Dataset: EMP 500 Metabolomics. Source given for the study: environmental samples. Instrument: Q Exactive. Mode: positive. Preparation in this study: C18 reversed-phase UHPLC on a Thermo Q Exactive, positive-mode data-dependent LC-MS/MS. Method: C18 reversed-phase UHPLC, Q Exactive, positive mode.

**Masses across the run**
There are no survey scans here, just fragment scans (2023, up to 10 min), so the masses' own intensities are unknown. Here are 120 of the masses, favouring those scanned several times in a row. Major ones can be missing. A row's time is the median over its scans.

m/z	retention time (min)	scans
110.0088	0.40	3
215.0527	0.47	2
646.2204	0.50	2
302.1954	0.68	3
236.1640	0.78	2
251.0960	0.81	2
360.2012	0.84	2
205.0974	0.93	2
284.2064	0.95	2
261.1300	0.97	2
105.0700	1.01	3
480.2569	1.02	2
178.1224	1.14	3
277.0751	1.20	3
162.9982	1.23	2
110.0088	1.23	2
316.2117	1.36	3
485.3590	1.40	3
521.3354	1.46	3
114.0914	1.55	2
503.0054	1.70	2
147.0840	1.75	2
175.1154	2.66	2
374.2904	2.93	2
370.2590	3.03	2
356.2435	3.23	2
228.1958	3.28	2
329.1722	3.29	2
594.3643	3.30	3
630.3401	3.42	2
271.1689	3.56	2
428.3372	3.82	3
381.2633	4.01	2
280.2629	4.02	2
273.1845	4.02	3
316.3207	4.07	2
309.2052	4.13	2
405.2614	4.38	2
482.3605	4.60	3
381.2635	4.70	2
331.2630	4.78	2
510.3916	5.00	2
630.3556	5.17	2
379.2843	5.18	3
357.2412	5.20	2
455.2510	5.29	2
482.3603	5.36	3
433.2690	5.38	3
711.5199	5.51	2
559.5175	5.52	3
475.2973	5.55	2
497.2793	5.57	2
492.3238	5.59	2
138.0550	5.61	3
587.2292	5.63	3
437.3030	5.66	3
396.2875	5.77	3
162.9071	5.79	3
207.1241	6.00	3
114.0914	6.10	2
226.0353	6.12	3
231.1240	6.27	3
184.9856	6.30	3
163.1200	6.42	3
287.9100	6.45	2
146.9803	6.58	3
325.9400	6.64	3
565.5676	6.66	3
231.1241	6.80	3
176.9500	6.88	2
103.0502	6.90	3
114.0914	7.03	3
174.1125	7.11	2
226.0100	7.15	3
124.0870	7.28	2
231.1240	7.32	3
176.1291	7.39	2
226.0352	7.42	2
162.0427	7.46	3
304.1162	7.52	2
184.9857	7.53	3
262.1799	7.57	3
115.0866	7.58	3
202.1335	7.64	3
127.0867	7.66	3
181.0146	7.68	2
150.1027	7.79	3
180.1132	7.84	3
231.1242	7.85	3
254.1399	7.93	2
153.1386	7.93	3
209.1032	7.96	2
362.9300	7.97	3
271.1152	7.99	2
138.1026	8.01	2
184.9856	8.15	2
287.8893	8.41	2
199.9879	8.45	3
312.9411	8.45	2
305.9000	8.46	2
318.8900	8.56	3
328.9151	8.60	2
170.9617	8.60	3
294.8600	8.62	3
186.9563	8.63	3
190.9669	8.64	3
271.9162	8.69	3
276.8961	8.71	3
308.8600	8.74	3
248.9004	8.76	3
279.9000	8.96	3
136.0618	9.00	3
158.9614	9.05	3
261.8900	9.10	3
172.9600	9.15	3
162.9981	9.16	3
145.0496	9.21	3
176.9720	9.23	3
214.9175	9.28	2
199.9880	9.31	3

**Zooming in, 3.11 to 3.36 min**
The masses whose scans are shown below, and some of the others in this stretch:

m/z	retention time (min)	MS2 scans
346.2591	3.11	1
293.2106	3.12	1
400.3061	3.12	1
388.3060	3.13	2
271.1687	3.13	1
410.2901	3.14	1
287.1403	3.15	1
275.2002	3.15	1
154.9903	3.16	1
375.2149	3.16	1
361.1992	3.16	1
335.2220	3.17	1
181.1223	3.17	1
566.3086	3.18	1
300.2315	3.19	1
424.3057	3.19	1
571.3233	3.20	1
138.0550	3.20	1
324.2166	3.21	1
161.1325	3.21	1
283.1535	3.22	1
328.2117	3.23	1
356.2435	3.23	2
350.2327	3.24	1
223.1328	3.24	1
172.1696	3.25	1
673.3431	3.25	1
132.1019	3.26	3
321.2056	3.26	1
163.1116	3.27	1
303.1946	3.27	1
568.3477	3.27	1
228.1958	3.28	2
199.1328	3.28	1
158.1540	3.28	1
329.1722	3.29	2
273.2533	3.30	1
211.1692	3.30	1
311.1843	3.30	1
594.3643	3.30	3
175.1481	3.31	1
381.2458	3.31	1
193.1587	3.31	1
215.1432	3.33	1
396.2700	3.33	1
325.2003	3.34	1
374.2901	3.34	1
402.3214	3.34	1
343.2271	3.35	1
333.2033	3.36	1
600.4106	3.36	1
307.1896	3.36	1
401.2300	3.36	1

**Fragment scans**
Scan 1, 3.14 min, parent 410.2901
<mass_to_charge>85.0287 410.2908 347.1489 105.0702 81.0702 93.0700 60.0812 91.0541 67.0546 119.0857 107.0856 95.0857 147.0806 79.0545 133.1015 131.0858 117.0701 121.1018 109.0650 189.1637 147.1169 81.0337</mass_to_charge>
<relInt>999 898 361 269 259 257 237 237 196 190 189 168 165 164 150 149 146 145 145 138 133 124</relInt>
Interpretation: Lipid: CAR 16:3;O (C23H39NO5, [M+H]+).
Peak assignments:
410.2908 = C23H40NO5+ (precursor)
189.1637 = C14H21+
147.1169 = C11H15+
147.0806 = C10H11O+
133.1015 = C10H13+
131.0858 = C10H11+
121.1018 = C9H13+
119.0857 = C9H11+
117.0701 = C9H9+
109.0650 = C7H9O+
107.0856 = C8H11+
105.0702 = C8H9+
95.0857 = C7H11+
93.0700 = C7H9+
91.0541 = C7H7+
85.0287 = C4H5O2+
81.0702 = C6H9+
81.0337 = C5H5O+
79.0545 = C6H7+
67.0546 = C5H7+
60.0812 = C3H10N+

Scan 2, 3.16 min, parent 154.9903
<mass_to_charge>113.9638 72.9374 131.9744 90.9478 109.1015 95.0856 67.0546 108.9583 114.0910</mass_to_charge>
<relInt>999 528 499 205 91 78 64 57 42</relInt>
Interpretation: Likely inorganic or metal-containing ion.

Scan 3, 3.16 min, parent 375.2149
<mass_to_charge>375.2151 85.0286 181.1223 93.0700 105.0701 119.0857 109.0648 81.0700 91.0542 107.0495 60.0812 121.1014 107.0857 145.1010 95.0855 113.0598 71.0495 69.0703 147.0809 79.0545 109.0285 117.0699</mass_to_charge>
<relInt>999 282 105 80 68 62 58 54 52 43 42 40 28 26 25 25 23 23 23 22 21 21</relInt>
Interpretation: Best ion formula, uncertain: C22H31O5+. A better scan would help confirm this.
Peak assignments:
375.2151 = C22H31O5+ (precursor)
181.1223 = C11H17O2+ loss of C11H14O3
147.0809 = C10H11O+
145.1010 = C11H13+
121.1014 = C9H13+
119.0857 = C9H11+
117.0699 = C9H9+
113.0598 = C6H9O2+
109.0648 = C7H9O+
109.0285 = C6H5O2+
107.0857 = C8H11+
107.0495 = C7H7O+
105.0701 = C8H9+
95.0855 = C7H11+
93.0700 = C7H9+
91.0542 = C7H7+
85.0286 = C4H5O2+
81.0700 = C6H9+
79.0545 = C6H7+
71.0495 = C4H7O+
69.0703 = C5H9+

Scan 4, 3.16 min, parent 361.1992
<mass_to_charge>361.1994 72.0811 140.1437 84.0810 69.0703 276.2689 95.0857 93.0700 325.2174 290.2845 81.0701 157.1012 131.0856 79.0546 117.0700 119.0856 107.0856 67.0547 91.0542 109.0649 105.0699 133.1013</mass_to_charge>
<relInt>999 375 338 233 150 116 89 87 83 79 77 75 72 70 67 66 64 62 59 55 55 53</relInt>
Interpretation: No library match. No formula scored well. Fragments with one fitting formula: 157.1012 C12H13+, 140.1437 C9H18N+, 133.1013 C10H13+, 131.0856 C10H11+, 119.0856 C9H11+, 117.0700 C9H9+, 109.0649 C7H9O+, 107.0856 C8H11+, 105.0699 C8H9+, 95.0857 C7H11+, 93.0700 C7H9+, 91.0542 C7H7+, 84.0810 C5H10N+, 81.0701 C6H9+, 79.0546 C6H7+, 72.0811 C4H10N+, 69.0703 C5H9+, 67.0547 C5H7+. Often a marker: 91.0542 (benzyl or tropylium), 84.0810 (lysine or pipecolate immonium); isomers are possible.

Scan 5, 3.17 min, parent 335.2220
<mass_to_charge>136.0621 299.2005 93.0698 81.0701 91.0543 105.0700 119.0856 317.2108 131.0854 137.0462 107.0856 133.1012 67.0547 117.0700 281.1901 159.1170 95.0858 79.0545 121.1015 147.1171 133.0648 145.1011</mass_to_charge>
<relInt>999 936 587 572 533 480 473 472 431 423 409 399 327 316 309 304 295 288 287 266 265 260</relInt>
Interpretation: Composition C20H31O4+; not identified further.
Peak assignments:
317.2108 = C20H29O3+ loss of H2O
299.2005 = C20H27O2+ loss of 2 H2O
281.1901 = C20H25O+ loss of 3 H2O
159.1170 = C12H15+ loss of C8H16O4
147.1171 = C11H15+ loss of C9H16O4
145.1011 = C11H13+ loss of C9H18O4
133.1012 = C10H13+
133.0648 = C9H9O+
131.0854 = C10H11+
121.1015 = C9H13+
119.0856 = C9H11+
117.0700 = C9H9+
107.0856 = C8H11+
105.0700 = C8H9+
95.0858 = C7H11+
93.0698 = C7H9+
91.0543 = C7H7+
81.0701 = C6H9+
79.0545 = C6H7+
67.0547 = C5H7+

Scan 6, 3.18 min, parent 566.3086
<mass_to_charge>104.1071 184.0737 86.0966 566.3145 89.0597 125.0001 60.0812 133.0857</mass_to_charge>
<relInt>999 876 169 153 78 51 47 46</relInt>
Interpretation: Best ion formula, uncertain: C26H49NO10P+.
Peak assignments:
566.3145 = C26H49NO10P+ (precursor)
184.0737 = C5H15NO4P+
133.0857 = C6H13O3+
125.0001 = C2H6O4P+
104.1071 = C5H14NO+
89.0597 = C4H9O2+
86.0966 = C5H12N+
60.0812 = C3H10N+

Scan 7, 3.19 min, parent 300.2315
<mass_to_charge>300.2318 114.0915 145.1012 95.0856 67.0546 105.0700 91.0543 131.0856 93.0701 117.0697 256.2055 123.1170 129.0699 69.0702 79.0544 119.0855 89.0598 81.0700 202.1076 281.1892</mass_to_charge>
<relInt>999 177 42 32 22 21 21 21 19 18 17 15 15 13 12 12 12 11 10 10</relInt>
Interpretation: Best ion formula, uncertain: C20H30NO+.
Peak assignments:
300.2318 = C20H30NO+ (precursor)
256.2055 = C18H26N+ loss of C2H4O
145.1012 = C11H13+ loss of C9H17NO
131.0856 = C10H11+ loss of C10H19NO
129.0699 = C10H9+ loss of C10H21NO
123.1170 = C9H15+ loss of C11H15NO
119.0855 = C9H11+ loss of C11H19NO
117.0697 = C9H9+ loss of C11H21NO
114.0915 = C6H12NO+ loss of C14H18
105.0700 = C8H9+ loss of C12H21NO
95.0856 = C7H11+
93.0701 = C7H9+
91.0543 = C7H7+
81.0700 = C6H9+
79.0544 = C6H7+
69.0702 = C5H9+
67.0546 = C5H7+

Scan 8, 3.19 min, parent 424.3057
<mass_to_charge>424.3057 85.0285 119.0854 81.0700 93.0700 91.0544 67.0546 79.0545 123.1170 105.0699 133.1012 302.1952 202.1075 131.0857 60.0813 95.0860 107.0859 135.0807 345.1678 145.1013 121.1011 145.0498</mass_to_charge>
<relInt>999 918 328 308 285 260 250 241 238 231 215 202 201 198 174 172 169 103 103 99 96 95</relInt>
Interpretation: CAR 17:3;O, C24H41NO5, [M+H]+; acylcarnitine by its class-specific fragments.
Peak assignments:
424.3057 = C24H42NO5+ (precursor)
302.1952 = C15H28NO5+ loss of C9H14
202.1075 = C9H16NO4+
145.1013 = C11H13+
145.0498 = C6H9O4+
135.0807 = C9H11O+
133.1012 = C10H13+
131.0857 = C10H11+
123.1170 = C9H15+
121.1011 = C9H13+
119.0854 = C9H11+
107.0859 = C8H11+
105.0699 = C8H9+
95.0860 = C7H11+
93.0700 = C7H9+
91.0544 = C7H7+
85.0285 = C4H5O2+
81.0700 = C6H9+
79.0545 = C6H7+
67.0546 = C5H7+
60.0813 = C3H10N+

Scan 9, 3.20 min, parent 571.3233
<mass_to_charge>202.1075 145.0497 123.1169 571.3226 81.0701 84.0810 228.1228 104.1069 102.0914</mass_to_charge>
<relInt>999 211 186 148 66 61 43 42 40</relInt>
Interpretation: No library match. Candidate ion formulas, none certain: C28H47N2O10+, score 0.37. Fragments with one fitting formula: 123.1169 C9H15+, 84.0810 C5H10N+, 81.0701 C6H9+.

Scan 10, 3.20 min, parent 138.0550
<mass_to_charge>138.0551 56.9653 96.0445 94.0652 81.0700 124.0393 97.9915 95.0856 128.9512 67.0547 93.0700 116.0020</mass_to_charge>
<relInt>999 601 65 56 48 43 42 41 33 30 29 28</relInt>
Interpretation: Composition C7H8NO2+; not identified further.

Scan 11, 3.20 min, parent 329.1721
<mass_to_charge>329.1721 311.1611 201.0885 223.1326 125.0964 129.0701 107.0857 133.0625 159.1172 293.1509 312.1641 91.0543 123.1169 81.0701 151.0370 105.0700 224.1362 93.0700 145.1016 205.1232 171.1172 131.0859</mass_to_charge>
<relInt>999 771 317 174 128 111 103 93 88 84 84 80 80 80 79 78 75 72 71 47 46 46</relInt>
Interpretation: C18H26NaO4+; most likely C18H26O4 as [M+Na]+. No structure assigned.
Peak assignments:
329.1721 = C18H26NaO4+ (precursor)
311.1611 = C18H24NaO3+ loss of H2O
223.1326 = C13H19O3+ loss of C5H7NaO
205.1232 = C13H17O2+ loss of C5H9NaO2
201.0885 = C11H14NaO2+ loss of C7H12O2
171.1172 = C13H15+ loss of C5H11NaO4
159.1172 = C12H15+ loss of C6H11NaO4
151.0370 = C6H8NaO3+ loss of C12H18O
145.1016 = C11H13+ loss of C7H13NaO4
133.0625 = C7H10NaO+ loss of C11H16O3
131.0859 = C10H11+ loss of C8H15NaO4
129.0701 = C10H9+
125.0964 = C8H13O+
123.1169 = C9H15+
107.0857 = C8H11+
105.0700 = C8H9+
93.0700 = C7H9+
91.0543 = C7H7+
81.0701 = C6H9+

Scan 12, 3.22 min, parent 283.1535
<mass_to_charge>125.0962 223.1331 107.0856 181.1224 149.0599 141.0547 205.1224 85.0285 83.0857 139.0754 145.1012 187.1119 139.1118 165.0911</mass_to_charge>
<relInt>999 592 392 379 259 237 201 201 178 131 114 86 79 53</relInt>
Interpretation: C15H23O5+; most likely C15H22O5 as [M+H]+. No structure assigned.
Peak assignments:
223.1331 = C13H19O3+ loss of C2H4O2
205.1224 = C13H17O2+ loss of C2H6O3
187.1119 = C13H15O+
181.1224 = C11H17O2+ loss of C4H6O3
165.0911 = C10H13O2+ loss of C5H10O3
149.0599 = C9H9O2+ loss of C6H14O3
145.1012 = C11H13+ loss of C4H10O5
141.0547 = C7H9O3+ loss of C8H14O2
139.1118 = C9H15O+ loss of C6H8O4
139.0754 = C8H11O2+ loss of C7H12O3
125.0962 = C8H13O+ loss of C7H10O4
107.0856 = C8H11+ loss of C7H12O5
85.0285 = C4H5O2+ loss of C11H18O3
83.0857 = C6H11+

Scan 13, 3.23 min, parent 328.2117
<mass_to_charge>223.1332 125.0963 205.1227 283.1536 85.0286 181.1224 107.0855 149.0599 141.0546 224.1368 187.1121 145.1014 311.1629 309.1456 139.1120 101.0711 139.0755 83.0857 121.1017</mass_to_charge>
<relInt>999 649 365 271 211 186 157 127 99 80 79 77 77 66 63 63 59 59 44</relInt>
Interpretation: C17H30NO5+; most likely C17H26O5 as [M+NH4]+. No structure assigned.
Peak assignments:
283.1536 = C15H23O5+ loss of C2H7N
223.1332 = C13H19O3+ loss of C4H11NO2
181.1224 = C11H17O2+ loss of C6H13NO3
149.0599 = C9H9O2+
145.1014 = C11H13+
141.0546 = C7H9O3+ loss of C10H21NO2
139.1120 = C9H15O+ loss of C8H15NO4
139.0755 = C8H11O2+ loss of C9H19NO3
125.0963 = C8H13O+
121.1017 = C9H13+
107.0855 = C8H11+
85.0286 = C4H5O2+
83.0857 = C6H11+

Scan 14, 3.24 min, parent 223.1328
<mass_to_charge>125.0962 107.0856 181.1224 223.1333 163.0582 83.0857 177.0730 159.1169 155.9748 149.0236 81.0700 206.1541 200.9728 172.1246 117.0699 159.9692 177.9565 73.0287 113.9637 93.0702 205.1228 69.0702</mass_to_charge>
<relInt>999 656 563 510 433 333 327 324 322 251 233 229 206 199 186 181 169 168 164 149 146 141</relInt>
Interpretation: C13H19O3+; most likely C13H18O3 as [M+H]+. No structure assigned.
Peak assignments:
223.1333 = C13H19O3+ (precursor)
205.1228 = C13H17O2+ loss of H2O
181.1224 = C11H17O2+ loss of C2H2O
159.1169 = C12H15+ loss of CH2O2 + H2O
125.0962 = C8H13O+ loss of C5H6O2
117.0699 = C9H9+ loss of C4H10O3
107.0856 = C8H11+ loss of C5H8O3
93.0702 = C7H9+ loss of C6H10O3
83.0857 = C6H11+ loss of C7H8O3
81.0700 = C6H9+ loss of C7H10O3
73.0287 = C3H5O2+ loss of C10H14O
69.0702 = C5H9+ loss of C8H10O3

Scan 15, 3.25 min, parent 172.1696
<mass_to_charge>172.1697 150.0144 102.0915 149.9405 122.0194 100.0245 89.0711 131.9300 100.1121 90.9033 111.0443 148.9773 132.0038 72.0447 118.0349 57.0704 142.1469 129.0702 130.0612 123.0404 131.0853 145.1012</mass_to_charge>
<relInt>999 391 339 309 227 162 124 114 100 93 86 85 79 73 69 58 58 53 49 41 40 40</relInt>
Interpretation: C10H22NO+; most likely C10H21NO as [M+H]+. No structure assigned.

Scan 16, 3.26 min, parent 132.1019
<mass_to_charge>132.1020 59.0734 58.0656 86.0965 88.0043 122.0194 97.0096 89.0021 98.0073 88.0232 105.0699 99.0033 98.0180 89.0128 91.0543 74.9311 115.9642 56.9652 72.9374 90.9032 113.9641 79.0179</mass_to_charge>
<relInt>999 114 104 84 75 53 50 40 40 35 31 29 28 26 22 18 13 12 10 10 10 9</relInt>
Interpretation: Composition C6H14NO2+; not identified further. A better scan would help confirm this.

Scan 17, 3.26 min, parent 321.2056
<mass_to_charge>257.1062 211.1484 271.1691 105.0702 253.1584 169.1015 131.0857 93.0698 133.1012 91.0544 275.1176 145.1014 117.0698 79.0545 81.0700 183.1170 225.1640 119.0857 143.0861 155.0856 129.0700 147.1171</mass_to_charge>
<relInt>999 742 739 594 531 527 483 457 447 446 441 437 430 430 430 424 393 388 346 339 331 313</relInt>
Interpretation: Composition C19H29O4+; not identified further. A better scan would help confirm this.
Peak assignments:
271.1691 = C18H23O2+
253.1584 = C18H21O+
225.1640 = C17H21+
211.1484 = C16H19+
169.1015 = C13H13+
155.0856 = C12H11+
147.1171 = C11H15+ loss of C8H14O4
145.1014 = C11H13+ loss of C8H16O4
143.0861 = C11H11+ loss of C8H18O4
133.1012 = C10H13+ loss of C9H16O4
131.0857 = C10H11+ loss of C9H18O4
129.0700 = C10H9+ loss of C9H20O4
119.0857 = C9H11+
117.0698 = C9H9+
105.0702 = C8H9+
93.0698 = C7H9+
91.0544 = C7H7+
81.0700 = C6H9+
79.0545 = C6H7+

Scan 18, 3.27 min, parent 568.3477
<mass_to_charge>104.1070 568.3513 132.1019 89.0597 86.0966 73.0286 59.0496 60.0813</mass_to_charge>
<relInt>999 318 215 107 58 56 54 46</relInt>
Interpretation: Best ion formula, uncertain: C27H54NO9S+. This ion alone may not settle the call.
Peak assignments:
568.3513 = C27H54NO9S+ (precursor)
132.1019 = C6H14NO2+
104.1070 = C5H14NO+
89.0597 = C4H9O2+
86.0966 = C5H12N+
73.0286 = C3H5O2+
60.0813 = C3H10N+
59.0496 = C3H7O+

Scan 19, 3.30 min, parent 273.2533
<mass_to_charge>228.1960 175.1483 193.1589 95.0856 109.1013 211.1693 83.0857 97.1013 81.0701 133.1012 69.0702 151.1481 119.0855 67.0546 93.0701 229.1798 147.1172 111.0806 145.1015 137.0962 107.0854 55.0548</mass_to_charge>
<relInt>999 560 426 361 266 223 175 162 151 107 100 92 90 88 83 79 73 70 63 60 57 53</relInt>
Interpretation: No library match. Candidate ion formulas, none certain: C15H33N2O2+, score 0.11. Losses from the precursor: C2H7N to 228.1960. Fragments with one fitting formula: 97.1013 C7H13+, 83.0857 C6H11+, 69.0702 C5H9+, 67.0546 C5H7+, 55.0548 C4H7+.

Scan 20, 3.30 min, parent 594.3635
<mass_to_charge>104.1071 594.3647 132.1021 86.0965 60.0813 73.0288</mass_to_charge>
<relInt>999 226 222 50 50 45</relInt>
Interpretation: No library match. Candidate ion formulas, none certain: C32H52NO9+, score 0.85. Assuming C32H52NO9+: assigned ions: 132.1021 C6H14NO2+, 104.1071 C5H14NO+, 86.0965 C5H12N+, 73.0288 C3H5O2+, 60.0813 C3H10N+.

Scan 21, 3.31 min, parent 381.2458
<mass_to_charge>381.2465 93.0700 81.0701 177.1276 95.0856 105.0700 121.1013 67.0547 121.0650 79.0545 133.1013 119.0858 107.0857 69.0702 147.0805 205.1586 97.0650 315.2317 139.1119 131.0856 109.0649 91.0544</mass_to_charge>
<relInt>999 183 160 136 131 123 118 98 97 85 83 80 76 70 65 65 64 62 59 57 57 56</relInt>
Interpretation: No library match. Candidate ion formulas, none certain: C22H37O3S+, score 0.49. Fragments with one fitting formula: 139.1119 C9H15O+, 133.1013 C10H13+, 131.0856 C10H11+, 121.1013 C9H13+, 121.0650 C8H9O+, 119.0858 C9H11+, 109.0649 C7H9O+, 107.0857 C8H11+, 105.0700 C8H9+, 97.0650 C6H9O+, 95.0856 C7H11+, 93.0700 C7H9+, 91.0544 C7H7+, 81.0701 C6H9+, 79.0545 C6H7+, 69.0702 C5H9+, 67.0547 C5H7+. Often a marker: 91.0544 (benzyl or tropylium); isomers are possible.

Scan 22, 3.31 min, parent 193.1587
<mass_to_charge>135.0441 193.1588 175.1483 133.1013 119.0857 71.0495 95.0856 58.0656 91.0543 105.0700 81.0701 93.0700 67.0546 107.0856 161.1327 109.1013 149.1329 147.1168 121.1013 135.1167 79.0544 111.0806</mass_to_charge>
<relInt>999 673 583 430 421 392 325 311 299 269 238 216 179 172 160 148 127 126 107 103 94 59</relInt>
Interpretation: Composition C13H21O+; not identified further. Possibly formed in the source.
Peak assignments:
193.1588 = C13H21O+ (precursor)
175.1483 = C13H19+ loss of H2O
161.1327 = C12H17+ loss of CH4O
149.1329 = C11H17+ loss of C2H4O
147.1168 = C11H15+ loss of C2H6O
135.1167 = C10H15+ loss of C3H6O
133.1013 = C10H13+ loss of C3H8O
121.1013 = C9H13+ loss of C4H8O
119.0857 = C9H11+ loss of C4H10O
111.0806 = C7H11O+ loss of C6H10
109.1013 = C8H13+ loss of C5H8O
107.0856 = C8H11+ loss of C5H10O
105.0700 = C8H9+ loss of C5H12O
95.0856 = C7H11+ loss of C6H10O
93.0700 = C7H9+ loss of C6H12O
91.0543 = C7H7+ loss of C6H14O
81.0701 = C6H9+ loss of C7H12O
79.0544 = C6H7+ loss of C7H14O
71.0495 = C4H7O+ loss of C9H14
67.0546 = C5H7+ loss of C8H14O

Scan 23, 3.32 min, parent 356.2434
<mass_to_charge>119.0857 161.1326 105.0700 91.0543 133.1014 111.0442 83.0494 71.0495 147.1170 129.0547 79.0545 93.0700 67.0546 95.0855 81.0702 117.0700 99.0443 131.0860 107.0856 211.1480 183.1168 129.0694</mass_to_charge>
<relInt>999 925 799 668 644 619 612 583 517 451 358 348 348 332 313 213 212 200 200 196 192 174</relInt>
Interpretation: C19H34NO5+; most likely C19H30O5 as [M+NH4]+. No structure assigned.
Peak assignments:
211.1480 = C16H19+
183.1168 = C14H15+
161.1326 = C12H17+ loss of C7H17NO5
147.1170 = C11H15+
133.1014 = C10H13+
131.0860 = C10H11+
129.0694 = C10H9+
129.0547 = C6H9O3+
119.0857 = C9H11+
117.0700 = C9H9+
111.0442 = C6H7O2+
107.0856 = C8H11+
105.0700 = C8H9+
99.0443 = C5H7O2+
95.0855 = C7H11+
93.0700 = C7H9+
91.0543 = C7H7+
83.0494 = C5H7O+
81.0702 = C6H9+
79.0545 = C6H7+
71.0495 = C4H7O+
67.0546 = C5H7+
Candidates for C19H30O5 [M+NH4]+, with the chance of each:
0.07 13-cyclohexyl-5,6,13-trihydroxytrideca-7,9,11-trienoic acid, O=C(O)CCCC(O)C(O)C=CC=CC=CC(O)C1CCCCC1
0.93 something else

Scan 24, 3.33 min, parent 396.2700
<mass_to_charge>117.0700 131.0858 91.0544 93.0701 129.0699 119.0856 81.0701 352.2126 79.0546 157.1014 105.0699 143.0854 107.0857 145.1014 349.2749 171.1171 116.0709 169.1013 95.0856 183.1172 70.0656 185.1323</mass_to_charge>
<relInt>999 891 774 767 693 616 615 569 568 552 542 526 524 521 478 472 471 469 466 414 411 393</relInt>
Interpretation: Best ion formula, uncertain: C20H39NNaO5+. This ion alone may not settle the call.
Peak assignments:
185.1323 = C14H17+
183.1172 = C14H15+
171.1171 = C13H15+
169.1013 = C13H13+
157.1014 = C12H13+
145.1014 = C11H13+
143.0854 = C11H11+
131.0858 = C10H11+
129.0699 = C10H9+
119.0856 = C9H11+
117.0700 = C9H9+
116.0709 = C5H10NO2+
107.0857 = C8H11+
105.0699 = C8H9+
95.0856 = C7H11+
93.0701 = C7H9+
91.0544 = C7H7+
81.0701 = C6H9+
79.0546 = C6H7+
70.0656 = C4H8N+

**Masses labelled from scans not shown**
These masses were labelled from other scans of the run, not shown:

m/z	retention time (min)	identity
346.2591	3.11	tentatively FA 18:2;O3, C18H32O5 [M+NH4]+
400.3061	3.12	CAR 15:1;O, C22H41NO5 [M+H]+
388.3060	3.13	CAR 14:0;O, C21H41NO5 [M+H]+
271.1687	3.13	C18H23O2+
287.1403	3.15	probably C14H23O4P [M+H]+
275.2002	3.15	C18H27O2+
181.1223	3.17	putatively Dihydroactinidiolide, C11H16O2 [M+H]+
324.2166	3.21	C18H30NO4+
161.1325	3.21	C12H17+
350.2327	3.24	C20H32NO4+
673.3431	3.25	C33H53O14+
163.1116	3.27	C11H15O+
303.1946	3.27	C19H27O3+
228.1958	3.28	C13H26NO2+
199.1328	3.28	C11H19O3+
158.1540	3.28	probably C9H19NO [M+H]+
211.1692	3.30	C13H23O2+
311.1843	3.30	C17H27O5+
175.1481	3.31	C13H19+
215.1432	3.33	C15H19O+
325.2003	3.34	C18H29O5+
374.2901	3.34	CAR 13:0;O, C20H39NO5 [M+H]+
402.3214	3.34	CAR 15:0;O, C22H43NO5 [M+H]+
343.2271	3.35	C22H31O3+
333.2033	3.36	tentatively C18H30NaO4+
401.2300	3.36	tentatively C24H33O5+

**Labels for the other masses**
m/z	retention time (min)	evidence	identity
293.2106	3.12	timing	probably [M+H-2H2O]+ of the molecule that gives 346.2591 (tentatively FA 18:2;O3)
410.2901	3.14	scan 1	CAR 16:3;O, C23H39NO5 [M+H]+
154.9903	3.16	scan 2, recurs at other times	probably an inorganic or metal-containing ion (perhaps background, or a peak's tail)
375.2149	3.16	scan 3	tentatively C22H31O5+
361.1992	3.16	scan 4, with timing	probably [M+Na]+ of the molecule that gives 356.2435 (C19H30O5)
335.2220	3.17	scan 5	C20H31O4+
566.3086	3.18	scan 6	tentatively C26H49NO10P+
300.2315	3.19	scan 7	tentatively C20H30NO+
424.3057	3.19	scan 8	CAR 17:3;O, C24H41NO5 [M+H]+
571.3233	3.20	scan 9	unassigned
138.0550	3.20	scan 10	probably C7H8NO2+
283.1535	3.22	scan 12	probably C15H22O5 [M+H]+
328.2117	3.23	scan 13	probably C17H26O5 [M+NH4]+
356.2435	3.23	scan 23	probably C19H30O5 [M+NH4]+
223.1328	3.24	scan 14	probably C13H18O3 [M+H]+
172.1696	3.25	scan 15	probably C10H21NO [M+H]+
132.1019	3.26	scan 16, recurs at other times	probably C6H14NO2+ (perhaps background, or a peak's tail)
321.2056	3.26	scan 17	probably C19H29O4+
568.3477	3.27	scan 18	tentatively C27H54NO9S+
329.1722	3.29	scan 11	probably C18H26O4 [M+Na]+
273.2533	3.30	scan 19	unassigned
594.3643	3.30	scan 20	unassigned
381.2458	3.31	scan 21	unassigned
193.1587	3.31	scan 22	C13H21O+
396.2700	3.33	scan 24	tentatively C20H39NNaO5+
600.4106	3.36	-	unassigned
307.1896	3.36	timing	probably [M+H]+ of the molecule that gives 329.1722 (C18H26O4)

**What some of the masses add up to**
- At 3.11 min, 2 masses probably come from one molecule, tentatively FA 18:2;O3 (C18H32O5): 346.2591 [M+NH4]+ and 293.2106 [M+H-2H2O]+.
- At 3.23 min, 2 masses probably come from one molecule, C19H30O5: 356.2435 [M+NH4]+ and 361.1992 [M+Na]+.
- At 3.29 min, 2 masses probably come from one molecule, C18H26O4: 329.1722 [M+Na]+ and 307.1896 [M+H]+.